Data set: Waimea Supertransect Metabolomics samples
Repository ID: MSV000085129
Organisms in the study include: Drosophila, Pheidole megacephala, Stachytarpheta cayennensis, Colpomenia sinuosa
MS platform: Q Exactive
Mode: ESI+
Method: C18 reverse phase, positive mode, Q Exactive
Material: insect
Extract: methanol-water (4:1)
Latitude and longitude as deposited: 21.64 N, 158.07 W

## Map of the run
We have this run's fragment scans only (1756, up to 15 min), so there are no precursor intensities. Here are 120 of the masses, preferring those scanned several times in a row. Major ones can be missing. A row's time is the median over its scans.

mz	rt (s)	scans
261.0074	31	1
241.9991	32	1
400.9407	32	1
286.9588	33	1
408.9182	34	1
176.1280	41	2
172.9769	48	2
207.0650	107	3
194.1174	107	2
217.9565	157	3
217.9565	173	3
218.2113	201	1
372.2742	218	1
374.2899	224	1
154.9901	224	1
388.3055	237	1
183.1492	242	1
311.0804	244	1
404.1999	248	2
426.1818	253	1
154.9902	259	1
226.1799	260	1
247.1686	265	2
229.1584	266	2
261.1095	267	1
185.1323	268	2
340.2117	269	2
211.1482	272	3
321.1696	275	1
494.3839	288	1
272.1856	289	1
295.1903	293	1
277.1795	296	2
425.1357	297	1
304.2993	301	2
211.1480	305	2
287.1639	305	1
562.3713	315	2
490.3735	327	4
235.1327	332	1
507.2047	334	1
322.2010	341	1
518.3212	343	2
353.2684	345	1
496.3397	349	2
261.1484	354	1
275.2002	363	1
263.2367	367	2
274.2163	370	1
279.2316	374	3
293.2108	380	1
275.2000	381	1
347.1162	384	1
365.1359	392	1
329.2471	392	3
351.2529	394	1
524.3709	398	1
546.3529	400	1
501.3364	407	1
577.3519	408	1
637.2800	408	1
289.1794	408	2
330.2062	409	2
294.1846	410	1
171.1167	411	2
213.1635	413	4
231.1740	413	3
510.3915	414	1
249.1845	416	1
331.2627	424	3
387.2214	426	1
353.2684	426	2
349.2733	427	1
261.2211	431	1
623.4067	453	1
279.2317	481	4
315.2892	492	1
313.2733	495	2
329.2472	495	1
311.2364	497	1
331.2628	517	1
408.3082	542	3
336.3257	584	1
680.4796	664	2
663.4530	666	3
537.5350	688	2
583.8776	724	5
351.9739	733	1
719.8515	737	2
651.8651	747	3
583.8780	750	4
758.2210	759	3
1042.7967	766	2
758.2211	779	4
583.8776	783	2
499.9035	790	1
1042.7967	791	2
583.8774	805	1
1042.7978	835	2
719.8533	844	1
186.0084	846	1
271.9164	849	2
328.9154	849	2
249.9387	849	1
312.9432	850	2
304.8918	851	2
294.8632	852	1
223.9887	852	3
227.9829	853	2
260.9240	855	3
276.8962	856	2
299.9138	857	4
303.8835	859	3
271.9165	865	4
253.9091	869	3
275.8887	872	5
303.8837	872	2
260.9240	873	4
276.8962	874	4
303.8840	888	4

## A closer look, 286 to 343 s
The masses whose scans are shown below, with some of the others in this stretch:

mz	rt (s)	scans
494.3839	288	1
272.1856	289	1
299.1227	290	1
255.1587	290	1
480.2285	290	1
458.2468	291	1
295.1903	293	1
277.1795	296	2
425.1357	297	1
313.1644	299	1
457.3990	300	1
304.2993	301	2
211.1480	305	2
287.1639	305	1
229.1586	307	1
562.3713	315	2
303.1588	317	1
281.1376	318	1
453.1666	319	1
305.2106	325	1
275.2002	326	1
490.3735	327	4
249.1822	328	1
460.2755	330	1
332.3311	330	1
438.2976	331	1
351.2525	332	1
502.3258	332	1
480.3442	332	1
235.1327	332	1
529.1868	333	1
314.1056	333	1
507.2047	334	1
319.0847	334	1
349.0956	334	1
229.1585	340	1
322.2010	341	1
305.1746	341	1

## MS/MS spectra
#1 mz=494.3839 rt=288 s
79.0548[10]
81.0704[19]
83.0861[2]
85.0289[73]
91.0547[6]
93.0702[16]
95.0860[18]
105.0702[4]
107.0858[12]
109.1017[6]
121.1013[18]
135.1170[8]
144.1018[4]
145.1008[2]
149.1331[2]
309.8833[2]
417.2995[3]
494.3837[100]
acylcarnitine; CAR 22:3;O; C29H51NO5; [M+H]+. Only the carbons, unsaturation and extra oxygens of the chain are known.

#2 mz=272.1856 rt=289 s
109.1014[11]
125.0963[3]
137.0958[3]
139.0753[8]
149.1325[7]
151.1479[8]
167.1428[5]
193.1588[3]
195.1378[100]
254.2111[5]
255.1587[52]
Composition C14H26NO4+; not identified further.

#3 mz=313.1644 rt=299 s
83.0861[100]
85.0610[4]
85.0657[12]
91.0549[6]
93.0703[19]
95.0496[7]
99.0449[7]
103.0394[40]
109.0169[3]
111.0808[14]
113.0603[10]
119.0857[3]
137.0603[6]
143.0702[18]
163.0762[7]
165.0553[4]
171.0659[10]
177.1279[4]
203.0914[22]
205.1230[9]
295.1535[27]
Composition C16H25O6+; not identified further.

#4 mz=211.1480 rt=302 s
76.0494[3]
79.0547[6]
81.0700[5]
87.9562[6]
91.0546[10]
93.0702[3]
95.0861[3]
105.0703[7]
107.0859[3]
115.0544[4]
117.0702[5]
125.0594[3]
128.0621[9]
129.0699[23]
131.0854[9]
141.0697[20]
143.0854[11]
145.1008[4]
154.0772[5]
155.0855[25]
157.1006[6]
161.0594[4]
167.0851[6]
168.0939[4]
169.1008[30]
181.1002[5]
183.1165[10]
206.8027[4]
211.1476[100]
Composition C16H19+; not identified further.

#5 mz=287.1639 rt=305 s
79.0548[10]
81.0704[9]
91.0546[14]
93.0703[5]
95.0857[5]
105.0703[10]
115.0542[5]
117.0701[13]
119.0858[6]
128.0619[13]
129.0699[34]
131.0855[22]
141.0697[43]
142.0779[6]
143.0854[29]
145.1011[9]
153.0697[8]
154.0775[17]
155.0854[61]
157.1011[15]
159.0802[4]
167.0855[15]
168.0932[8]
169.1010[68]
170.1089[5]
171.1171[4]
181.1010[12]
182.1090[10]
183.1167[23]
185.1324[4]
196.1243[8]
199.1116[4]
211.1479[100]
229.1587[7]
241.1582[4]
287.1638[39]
Composition C18H23O3+; not identified further.

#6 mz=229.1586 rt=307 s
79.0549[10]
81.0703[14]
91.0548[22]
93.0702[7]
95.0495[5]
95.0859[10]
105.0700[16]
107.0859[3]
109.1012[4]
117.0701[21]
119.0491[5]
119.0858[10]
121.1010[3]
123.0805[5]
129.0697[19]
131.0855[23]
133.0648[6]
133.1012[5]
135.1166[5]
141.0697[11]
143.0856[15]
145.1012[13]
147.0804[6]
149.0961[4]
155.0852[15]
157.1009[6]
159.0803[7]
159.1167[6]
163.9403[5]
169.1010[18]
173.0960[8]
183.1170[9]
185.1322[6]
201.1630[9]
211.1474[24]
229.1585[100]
Composition C16H21O+; not identified further.

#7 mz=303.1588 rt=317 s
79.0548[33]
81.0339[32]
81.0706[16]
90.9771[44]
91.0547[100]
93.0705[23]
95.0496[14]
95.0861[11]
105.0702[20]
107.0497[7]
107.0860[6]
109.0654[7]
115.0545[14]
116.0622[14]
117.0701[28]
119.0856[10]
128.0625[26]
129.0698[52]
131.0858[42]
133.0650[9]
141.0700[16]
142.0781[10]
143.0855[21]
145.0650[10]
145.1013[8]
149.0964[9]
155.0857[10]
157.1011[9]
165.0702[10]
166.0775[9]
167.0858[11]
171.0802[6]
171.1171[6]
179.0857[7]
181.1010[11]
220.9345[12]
Composition C18H23O4+; not identified further.

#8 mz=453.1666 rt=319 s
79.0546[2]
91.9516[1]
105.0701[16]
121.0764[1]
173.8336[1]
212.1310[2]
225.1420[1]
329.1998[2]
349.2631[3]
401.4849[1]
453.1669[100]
Low-mass fragments fit 121.0764 C7H9N2+, 105.0701 C8H9+, 79.0546 C6H7+. No confident formula. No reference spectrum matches.

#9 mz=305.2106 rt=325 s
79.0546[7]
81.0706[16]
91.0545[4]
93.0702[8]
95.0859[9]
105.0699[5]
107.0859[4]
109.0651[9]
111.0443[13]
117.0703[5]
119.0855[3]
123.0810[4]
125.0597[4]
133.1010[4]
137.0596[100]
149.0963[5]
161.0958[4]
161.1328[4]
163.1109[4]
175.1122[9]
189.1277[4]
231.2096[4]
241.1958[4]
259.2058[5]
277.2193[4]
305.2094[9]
Composition C19H29O3+; not identified further.

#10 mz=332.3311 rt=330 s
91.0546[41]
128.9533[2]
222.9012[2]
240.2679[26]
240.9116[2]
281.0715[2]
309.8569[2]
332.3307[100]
Benzyl-dimethyl-tetradecylammonium, CCCCCCCCCCCCCC[N+](C)(C)Cc1ccccc1 or a close isomer (C23H42N, [M]+).

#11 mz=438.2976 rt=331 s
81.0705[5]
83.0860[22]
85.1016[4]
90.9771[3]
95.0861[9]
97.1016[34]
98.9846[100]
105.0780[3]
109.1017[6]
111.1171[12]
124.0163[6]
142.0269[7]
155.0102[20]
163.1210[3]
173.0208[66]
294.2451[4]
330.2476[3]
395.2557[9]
Composition C21H45NO6P+; not identified further. Likely class: Glycerophospholipids.

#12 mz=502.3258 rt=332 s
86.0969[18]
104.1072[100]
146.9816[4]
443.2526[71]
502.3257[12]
Neutral losses: C3H9N to 443.2526. C24H50NNaO6P+; most likely C24H50NO6P as [M+Na]+. No structure assigned.

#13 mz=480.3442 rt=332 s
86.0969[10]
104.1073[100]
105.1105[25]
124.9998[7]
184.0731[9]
Comes out with scan 12, and together they fit one molecule, C24H50NO6P, as [M+Na]+ there and [M+H]+ here. So this ion is probably C24H51NO6P+.

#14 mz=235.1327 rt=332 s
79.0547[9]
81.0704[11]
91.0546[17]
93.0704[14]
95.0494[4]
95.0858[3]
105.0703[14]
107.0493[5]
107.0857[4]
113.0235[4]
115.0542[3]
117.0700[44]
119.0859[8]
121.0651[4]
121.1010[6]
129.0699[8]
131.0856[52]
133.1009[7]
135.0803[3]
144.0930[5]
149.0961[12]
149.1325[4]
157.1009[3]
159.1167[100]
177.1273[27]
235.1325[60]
Composition C14H19O3+; not identified further.

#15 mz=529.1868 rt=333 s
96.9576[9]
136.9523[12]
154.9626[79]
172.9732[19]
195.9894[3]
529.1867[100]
Tentative composition C31H29O8+. This scan alone may not settle the call.

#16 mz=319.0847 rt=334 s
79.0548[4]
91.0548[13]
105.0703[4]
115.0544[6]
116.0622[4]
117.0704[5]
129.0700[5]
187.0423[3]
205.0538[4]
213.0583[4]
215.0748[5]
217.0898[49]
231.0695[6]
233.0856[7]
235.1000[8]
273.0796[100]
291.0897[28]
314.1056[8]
Neutral losses: CO to 291.0897, CH2O2 to 273.0796. Low-mass fragments fit 129.0700 C10H9+, 115.0544 C9H7+, 91.0548 C7H7+. Tentative formulas, best first: C13H19O7S+, score 0.22. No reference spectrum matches.

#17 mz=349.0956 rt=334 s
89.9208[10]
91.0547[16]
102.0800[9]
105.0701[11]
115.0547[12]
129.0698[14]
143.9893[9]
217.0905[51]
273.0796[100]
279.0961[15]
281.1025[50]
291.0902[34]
Low-mass fragments fit 129.0698 C10H9+, 115.0547 C9H7+, 105.0701 C8H9+, 91.0547 C7H7+. Commonly read as 91.0547 (benzyl or tropylium), though other structures fit. No confident formula. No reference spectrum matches.

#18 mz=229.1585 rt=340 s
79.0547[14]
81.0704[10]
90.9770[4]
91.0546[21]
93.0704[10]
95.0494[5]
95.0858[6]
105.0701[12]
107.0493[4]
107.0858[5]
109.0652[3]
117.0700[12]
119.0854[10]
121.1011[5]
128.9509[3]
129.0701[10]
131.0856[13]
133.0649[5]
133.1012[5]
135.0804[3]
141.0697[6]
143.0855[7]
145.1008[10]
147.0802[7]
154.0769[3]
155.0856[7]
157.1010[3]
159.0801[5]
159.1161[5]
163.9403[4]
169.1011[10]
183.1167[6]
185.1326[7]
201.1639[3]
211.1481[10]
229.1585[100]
Composition C16H21O+; not identified further.

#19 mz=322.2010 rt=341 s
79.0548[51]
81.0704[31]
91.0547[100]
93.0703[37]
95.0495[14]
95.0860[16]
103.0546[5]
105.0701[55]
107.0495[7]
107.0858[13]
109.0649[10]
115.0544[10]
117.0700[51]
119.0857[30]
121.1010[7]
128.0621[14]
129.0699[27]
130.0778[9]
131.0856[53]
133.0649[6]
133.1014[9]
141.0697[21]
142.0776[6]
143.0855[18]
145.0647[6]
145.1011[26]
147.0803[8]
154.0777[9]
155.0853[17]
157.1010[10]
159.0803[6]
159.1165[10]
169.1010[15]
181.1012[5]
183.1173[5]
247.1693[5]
Composition C18H28NO4+; not identified further.

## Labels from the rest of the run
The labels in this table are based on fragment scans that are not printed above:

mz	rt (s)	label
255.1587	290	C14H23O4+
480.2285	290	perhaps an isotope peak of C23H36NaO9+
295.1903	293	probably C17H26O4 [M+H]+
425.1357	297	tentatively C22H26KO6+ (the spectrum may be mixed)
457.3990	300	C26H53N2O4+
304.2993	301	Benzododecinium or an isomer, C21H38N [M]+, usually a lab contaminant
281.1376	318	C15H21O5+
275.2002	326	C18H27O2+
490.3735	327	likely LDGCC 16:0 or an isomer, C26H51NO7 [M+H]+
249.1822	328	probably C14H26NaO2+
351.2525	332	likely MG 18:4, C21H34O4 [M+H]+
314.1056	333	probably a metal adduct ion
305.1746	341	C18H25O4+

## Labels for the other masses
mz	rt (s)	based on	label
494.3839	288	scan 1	CAR 22:3;O, C29H51NO5 [M+H]+
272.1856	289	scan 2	C14H26NO4+
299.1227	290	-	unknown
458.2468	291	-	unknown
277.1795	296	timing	probably [M+H-H2O]+ of the molecule that gives 295.1903 (C17H26O4)
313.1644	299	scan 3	C16H25O6+
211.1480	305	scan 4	C16H19+
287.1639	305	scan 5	C18H23O3+
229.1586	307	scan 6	C16H21O+
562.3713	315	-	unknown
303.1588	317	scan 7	C18H23O4+
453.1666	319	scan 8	unknown
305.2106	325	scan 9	C19H29O3+
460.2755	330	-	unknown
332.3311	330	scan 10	Benzyl-dimethyl-tetradecylammonium or an isomer, C23H42N [M]+, usually a lab contaminant
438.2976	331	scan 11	C21H45NO6P+
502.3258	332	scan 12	probably C24H50NO6P [M+Na]+
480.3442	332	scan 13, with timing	probably [M+H]+ of the molecule that gives 502.3258 (C24H50NO6P)
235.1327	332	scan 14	C14H19O3+
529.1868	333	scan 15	tentatively C31H29O8+
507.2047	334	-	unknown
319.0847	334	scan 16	unknown
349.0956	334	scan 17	unknown
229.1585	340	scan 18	C16H21O+
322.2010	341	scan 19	C18H28NO4+

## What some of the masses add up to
- At 293 s, 2 masses probably come from one molecule, C17H26O4: 295.1903 [M+H]+ and 277.1795 [M+H-H2O]+.
- At 332 s, 2 masses probably come from one molecule, C24H50NO6P: 502.3258 [M+Na]+ and 480.3442 [M+H]+.